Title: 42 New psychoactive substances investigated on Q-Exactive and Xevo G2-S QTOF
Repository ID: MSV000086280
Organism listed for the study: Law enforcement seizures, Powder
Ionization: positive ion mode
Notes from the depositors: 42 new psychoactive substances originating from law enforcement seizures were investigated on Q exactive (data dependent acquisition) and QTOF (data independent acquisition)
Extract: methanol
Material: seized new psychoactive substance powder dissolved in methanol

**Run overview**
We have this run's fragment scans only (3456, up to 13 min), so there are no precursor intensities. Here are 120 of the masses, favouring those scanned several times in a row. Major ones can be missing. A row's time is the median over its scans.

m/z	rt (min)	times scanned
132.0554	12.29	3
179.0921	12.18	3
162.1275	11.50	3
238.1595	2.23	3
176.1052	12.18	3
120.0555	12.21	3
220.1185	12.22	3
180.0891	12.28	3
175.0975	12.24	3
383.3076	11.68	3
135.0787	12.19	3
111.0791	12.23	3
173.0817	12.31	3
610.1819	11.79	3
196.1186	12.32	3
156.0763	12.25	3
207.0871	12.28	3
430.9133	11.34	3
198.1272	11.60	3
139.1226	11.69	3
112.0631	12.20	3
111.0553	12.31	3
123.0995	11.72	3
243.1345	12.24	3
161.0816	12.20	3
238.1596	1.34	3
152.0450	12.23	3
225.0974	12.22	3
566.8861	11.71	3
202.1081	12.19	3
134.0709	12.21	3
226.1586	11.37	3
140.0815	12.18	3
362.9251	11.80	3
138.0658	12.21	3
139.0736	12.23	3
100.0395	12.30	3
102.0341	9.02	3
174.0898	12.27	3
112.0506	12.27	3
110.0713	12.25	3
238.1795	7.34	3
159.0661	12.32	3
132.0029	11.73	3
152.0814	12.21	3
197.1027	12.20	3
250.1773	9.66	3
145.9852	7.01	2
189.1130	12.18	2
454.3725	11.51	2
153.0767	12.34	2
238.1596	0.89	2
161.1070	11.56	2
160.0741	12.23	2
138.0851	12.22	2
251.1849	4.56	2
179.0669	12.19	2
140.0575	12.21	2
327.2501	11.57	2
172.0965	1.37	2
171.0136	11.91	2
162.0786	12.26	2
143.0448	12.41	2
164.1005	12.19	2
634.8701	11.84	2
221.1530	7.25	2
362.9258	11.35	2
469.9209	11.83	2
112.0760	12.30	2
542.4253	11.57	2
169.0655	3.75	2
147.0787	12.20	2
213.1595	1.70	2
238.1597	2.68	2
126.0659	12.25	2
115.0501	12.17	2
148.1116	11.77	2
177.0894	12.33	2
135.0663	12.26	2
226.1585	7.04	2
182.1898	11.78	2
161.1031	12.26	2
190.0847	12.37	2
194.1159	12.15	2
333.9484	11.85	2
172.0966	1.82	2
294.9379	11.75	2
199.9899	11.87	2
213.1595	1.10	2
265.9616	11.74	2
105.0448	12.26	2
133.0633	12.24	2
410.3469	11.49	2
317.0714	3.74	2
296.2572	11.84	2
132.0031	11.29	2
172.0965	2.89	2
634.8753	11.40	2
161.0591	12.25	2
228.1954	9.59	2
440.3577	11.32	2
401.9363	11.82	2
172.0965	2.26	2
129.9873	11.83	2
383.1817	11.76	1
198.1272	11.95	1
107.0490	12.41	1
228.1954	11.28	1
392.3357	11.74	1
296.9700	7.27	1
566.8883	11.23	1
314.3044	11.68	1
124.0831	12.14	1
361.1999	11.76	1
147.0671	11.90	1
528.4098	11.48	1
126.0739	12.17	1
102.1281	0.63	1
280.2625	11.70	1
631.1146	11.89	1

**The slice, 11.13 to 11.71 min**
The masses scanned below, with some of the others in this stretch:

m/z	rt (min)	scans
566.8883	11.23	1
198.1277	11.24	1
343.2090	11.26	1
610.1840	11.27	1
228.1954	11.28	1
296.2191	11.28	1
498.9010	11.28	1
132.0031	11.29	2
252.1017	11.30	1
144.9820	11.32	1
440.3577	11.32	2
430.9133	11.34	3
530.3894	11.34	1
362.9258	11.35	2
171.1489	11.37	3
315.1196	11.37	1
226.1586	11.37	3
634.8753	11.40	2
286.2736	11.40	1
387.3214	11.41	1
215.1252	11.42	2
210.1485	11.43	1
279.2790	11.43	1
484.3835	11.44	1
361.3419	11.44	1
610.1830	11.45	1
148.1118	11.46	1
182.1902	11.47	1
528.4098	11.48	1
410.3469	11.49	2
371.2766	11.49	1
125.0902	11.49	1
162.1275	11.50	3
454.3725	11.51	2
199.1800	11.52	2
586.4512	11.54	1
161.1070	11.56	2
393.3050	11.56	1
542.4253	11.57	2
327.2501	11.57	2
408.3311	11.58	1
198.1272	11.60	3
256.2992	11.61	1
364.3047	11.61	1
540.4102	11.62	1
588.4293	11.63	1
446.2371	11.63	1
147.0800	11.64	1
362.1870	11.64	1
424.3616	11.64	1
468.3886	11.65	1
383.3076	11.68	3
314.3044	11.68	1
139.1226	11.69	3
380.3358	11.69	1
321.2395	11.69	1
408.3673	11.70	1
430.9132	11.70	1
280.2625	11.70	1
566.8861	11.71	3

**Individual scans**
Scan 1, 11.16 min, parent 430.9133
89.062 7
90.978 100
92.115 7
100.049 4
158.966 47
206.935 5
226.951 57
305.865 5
Reads as salt cluster ion. Confidence 0.80.

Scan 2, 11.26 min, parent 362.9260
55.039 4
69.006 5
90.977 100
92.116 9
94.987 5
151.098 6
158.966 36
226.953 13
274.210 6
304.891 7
Reads as salt cluster ion. Confidence 0.94.

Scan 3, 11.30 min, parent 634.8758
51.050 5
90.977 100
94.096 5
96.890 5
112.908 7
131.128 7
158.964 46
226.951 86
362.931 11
Reads as salt cluster ion. Confidence 0.80.

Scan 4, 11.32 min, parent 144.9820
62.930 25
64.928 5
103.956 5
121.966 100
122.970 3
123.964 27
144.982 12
Reads as inorganic or metal-containing ion. Confidence 0.80.

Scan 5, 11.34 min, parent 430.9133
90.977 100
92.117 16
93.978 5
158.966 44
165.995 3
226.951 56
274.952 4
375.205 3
Reads as salt cluster ion. Confidence 0.80.

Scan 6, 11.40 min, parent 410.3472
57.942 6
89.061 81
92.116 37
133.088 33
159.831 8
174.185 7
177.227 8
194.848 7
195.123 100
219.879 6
Likely formula C21H44O6 ([M+NH4]+, ion C21H48NO6+). Confidence 0.80.
Peaks: 195.123 = C8H19O5+ | 174.185 = C10H24NO+

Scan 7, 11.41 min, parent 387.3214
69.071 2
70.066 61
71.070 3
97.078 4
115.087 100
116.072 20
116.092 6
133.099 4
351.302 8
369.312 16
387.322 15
Level 3: C21H42N2O4 | [M+H]+ | 3-hydroxyhexadecanoyl ornithine or isomer | CCCCCCCCCCCCCC(O)CC(=O)NC(CCCN)C(=O)O Branching and double-bond position are not determined by this spectrum.
Peaks: 387.322 = C21H43N2O4+ precursor | 369.312 = C21H41N2O3+ | 351.302 = C21H39N2O2+ | 116.072 = C5H10NO2+ | 115.087 = C5H11N2O+ | 70.066 = C4H8N+ | 69.071 = C5H9+

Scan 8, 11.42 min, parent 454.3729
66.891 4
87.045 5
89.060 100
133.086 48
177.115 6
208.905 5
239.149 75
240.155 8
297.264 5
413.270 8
Likely formula C23H48O7 ([M+NH4]+, ion C23H52NO7+). Confidence 0.77.
Peaks: 239.149 = C10H23O6+ | 133.086 = C6H13O3+ | 89.060 = C4H9O2+ | 87.045 = C4H7O2+

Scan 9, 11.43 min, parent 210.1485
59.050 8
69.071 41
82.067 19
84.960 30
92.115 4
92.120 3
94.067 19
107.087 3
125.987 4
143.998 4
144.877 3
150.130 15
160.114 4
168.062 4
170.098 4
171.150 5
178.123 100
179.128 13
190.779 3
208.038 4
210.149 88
Likely formula C12H19NO2 ([M+H]+, ion C12H20NO2+). Confidence 0.96.
Peaks: 210.149 = C12H20NO2+ precursor | 178.123 = C11H16NO+ | 160.114 = C11H14N+ | 150.130 = C10H16N+ | 94.067 = C6H8N+ | 82.067 = C5H8N+ | 69.071 = C5H9+ | 59.050 = C3H7O+

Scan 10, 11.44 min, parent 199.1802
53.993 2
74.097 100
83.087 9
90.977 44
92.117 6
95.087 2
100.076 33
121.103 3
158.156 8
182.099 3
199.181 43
Ion formula probably C11H23N2O+. Confidence 0.61.
Peaks: 199.181 = C11H23N2O+ precursor | 158.156 = C9H20NO+ | 100.076 = C5H10NO+ | 83.087 = C6H11+ | 74.097 = C4H12N+
Ranked candidates for C11H22N2O [M+H]+: 3-cyclohexyl-1,1-diethylurea, CCN(CC)C(=O)NC1CCCCC1, p=0.49 | something else, p=0.51

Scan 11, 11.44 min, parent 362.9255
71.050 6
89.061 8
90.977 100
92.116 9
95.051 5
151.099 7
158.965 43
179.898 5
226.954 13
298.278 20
Reads as salt cluster ion. Confidence 0.94.

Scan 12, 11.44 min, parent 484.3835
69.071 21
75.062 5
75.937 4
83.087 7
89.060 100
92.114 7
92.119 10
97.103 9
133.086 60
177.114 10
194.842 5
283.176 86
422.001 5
Likely formula C24H50O8 ([M+NH4]+, ion C24H54NO8+). Confidence 0.94.
Peaks: 283.176 = C12H27O7+ | 177.114 = C8H17O4+ | 133.086 = C6H13O3+ | 97.103 = C7H13+ | 89.060 = C4H9O2+ | 83.087 = C6H11+ | 69.071 = C5H9+
Ranked candidates for C24H50O8 [M+NH4]+: OCCCCCCCCCCCCOCCOCCOCCOCCOCCOCCO, p=0.26 | CCCCCCCCCCC(O)COCCOCCOCCOCCOCCOCCO, p=0.06 | something else, p=0.68

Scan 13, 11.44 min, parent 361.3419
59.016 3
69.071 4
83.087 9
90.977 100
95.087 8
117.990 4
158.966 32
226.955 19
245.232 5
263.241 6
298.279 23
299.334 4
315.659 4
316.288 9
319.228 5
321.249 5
Fragments with one fitting formula: 95.087 C7H11+, 83.087 C6H11+. No confident formula. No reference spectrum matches.

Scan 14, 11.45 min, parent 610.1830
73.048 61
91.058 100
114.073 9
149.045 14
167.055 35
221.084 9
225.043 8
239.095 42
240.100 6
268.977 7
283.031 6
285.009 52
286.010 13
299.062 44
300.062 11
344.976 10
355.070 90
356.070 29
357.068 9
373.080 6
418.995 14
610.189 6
Reads as siloxane background ion. Confidence 0.95.

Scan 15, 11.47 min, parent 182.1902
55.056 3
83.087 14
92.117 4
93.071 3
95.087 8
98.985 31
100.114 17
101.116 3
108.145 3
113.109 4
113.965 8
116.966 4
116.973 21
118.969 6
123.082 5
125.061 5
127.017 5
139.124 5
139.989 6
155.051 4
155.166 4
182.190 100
The ion is C12H24N+.

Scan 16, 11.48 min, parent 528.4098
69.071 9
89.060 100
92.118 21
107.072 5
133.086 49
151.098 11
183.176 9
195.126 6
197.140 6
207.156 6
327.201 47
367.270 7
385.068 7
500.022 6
Likely formula C26H54O9 ([M+NH4]+, ion C26H58NO9+). Confidence 0.91.
Peaks: 367.270 = C18H39O7+ | 327.201 = C14H31O8+ | 183.176 = C12H23O+ | 151.098 = C6H15O4+ | 133.086 = C6H13O3+ | 107.072 = C4H11O3+ | 89.060 = C4H9O2+ | 69.071 = C5H9+
Ranked candidates for C26H54O9 [M+NH4]+: CCCCCCCCCCC(O)COCCOCCOCCOCCOCCOCCOCCO, p=0.15 | OCCCCCCCCCCCCOCCOCCOCCOCCOCCOCCOCCO (in silico), p=0.05 | CCCCCCCCCCCC(O)OCCOCCOCCOCCOCCOCCOCCO (in silico), p=0.03 | something else, p=0.77

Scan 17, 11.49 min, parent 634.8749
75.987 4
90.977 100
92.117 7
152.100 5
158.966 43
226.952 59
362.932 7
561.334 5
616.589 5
Reads as salt cluster ion. Confidence 0.80.

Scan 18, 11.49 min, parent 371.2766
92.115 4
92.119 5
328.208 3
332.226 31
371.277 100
Ion formula probably C19H40NaO5+. Another ion of the same compound would help confirm this.

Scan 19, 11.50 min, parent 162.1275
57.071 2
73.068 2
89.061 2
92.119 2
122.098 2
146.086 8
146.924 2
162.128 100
Ion formula probably C11H16N+. This scan alone may not settle the call.

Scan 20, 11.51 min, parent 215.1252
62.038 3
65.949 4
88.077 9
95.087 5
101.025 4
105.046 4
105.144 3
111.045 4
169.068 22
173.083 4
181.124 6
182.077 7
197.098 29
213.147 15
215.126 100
No confident formula. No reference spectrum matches.

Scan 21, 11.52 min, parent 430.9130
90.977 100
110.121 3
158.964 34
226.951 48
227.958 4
Reads as salt cluster ion. Confidence 0.80.

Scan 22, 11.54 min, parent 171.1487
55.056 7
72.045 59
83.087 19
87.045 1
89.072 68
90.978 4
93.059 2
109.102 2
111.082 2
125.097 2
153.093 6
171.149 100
[M+H]+ of C9H18N2O, probably 3-Cyclohexyl-1,1-dimethylurea, CN(C)C(=O)NC1CCCCC1. Confidence 0.71.
Peaks: 171.149 = C9H19N2O+ precursor | 89.072 = C3H9N2O+ | 83.087 = C6H11+ | 72.045 = C3H6NO+ | 55.056 = C4H7+
Ranked candidates for C9H18N2O [M+H]+: 3-Cyclohexyl-1,1-dimethylurea, CN(C)C(=O)NC1CCCCC1, p=0.71 | something else, p=0.29

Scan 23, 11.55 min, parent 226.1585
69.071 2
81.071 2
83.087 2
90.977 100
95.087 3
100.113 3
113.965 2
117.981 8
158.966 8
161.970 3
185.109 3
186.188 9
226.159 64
Ion formula probably C16H20N+. Another ion of the same compound would help confirm this. Some main peaks are unassigned, so the spectrum may be mixed.

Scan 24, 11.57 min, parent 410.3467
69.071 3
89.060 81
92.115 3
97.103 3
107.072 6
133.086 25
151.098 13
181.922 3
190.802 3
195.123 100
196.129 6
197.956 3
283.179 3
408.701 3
Likely formula C21H44O6 ([M+NH4]+, ion C21H48NO6+). Confidence 0.83.
Peaks: 195.123 = C8H19O5+ | 151.098 = C6H15O4+ | 107.072 = C4H11O3+

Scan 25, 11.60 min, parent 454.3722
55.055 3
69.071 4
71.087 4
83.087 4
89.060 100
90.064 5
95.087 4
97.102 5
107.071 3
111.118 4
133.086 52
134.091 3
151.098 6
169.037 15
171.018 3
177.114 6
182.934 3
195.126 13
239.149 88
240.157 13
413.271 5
[M+NH4]+ of C23H48O7; a weak lead is CCCCCCCCCCCOCCOCCOCCOCCOCCOCCO or something close to it. Confidence 0.52.
Peaks: 239.149 = C10H23O6+ | 177.114 = C8H17O4+ | 151.098 = C6H15O4+ | 133.086 = C6H13O3+ | 97.102 = C7H13+ | 89.060 = C4H9O2+ | 69.071 = C5H9+

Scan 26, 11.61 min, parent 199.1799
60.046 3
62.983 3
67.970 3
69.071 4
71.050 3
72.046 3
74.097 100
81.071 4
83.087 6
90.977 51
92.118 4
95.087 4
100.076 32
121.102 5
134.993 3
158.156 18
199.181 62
Ion formula probably C11H23N2O+. Confidence 0.61.
Peaks: 199.181 = C11H23N2O+ precursor | 158.156 = C9H20NO+ | 121.102 = C9H13+ | 100.076 = C5H10NO+ | 83.087 = C6H11+ | 81.071 = C6H9+ | 74.097 = C4H12N+
Ranked candidates for C11H22N2O [M+H]+: 3-cyclohexyl-1,1-diethylurea, CCN(CC)C(=O)NC1CCCCC1, p=0.49 | something else, p=0.51

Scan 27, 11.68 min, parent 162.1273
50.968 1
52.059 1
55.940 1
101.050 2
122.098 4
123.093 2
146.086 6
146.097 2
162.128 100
Ion formula probably C11H16N+. This scan alone may not settle the call.

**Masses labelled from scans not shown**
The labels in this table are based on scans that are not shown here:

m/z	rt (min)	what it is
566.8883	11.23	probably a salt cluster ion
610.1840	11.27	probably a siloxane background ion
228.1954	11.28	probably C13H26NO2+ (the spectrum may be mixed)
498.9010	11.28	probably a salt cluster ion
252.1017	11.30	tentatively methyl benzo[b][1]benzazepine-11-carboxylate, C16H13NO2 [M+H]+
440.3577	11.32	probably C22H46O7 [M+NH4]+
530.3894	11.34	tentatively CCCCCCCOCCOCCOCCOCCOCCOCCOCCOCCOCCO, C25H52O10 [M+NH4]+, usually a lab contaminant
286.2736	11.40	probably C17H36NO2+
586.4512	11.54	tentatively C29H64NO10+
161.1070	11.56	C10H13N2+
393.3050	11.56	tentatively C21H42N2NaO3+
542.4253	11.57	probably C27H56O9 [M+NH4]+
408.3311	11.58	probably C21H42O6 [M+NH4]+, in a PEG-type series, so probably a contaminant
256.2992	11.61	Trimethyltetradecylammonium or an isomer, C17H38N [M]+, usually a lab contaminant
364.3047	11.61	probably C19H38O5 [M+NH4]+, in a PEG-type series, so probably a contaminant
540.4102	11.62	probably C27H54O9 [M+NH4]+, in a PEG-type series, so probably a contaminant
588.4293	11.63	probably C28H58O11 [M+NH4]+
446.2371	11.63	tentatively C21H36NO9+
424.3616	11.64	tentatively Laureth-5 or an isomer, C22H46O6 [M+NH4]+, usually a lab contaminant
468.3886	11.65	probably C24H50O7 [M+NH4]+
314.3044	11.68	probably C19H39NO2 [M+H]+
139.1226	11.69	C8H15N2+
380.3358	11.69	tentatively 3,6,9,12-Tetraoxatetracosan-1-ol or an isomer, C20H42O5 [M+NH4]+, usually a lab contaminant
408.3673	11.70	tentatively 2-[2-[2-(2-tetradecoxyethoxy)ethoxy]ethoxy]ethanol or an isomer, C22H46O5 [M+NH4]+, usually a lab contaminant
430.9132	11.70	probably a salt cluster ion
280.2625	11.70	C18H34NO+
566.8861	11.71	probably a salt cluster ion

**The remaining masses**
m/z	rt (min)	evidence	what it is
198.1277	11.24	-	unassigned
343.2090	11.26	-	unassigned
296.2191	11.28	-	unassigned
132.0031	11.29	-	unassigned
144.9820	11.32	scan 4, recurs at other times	probably an inorganic or metal-containing ion (perhaps background, or a peak's tail)
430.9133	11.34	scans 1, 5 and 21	probably a salt cluster ion
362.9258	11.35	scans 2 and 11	probably a salt cluster ion
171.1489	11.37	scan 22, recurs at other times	likely 3-Cyclohexyl-1,1-dimethylurea, C9H18N2O [M+H]+ (perhaps background, or a peak's tail)
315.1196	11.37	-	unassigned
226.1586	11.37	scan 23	tentatively C16H20N+ (the spectrum may be mixed)
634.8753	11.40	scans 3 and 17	probably a salt cluster ion
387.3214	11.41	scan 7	tentatively 3-hydroxyhexadecanoyl ornithine or an isomer, C21H42N2O4 [M+H]+
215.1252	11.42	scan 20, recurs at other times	unassigned (perhaps background, or a peak's tail)
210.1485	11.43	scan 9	probably C12H19NO2 [M+H]+
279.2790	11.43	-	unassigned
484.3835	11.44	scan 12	probably C24H50O8 [M+NH4]+
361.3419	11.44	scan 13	unassigned
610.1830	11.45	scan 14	probably a siloxane background ion
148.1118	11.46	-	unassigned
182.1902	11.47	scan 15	probably C12H24N+
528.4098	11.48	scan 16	probably C26H54O9 [M+NH4]+
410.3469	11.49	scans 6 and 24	probably C21H44O6 [M+NH4]+
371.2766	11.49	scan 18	tentatively C19H40NaO5+
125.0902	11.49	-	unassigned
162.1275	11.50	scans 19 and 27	tentatively C11H16N+
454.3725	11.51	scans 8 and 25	tentatively CCCCCCCCCCCOCCOCCOCCOCCOCCOCCO or an isomer, C23H48O7 [M+NH4]+, usually a lab contaminant
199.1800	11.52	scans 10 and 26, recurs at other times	tentatively C11H23N2O+ (perhaps background, or a peak's tail)
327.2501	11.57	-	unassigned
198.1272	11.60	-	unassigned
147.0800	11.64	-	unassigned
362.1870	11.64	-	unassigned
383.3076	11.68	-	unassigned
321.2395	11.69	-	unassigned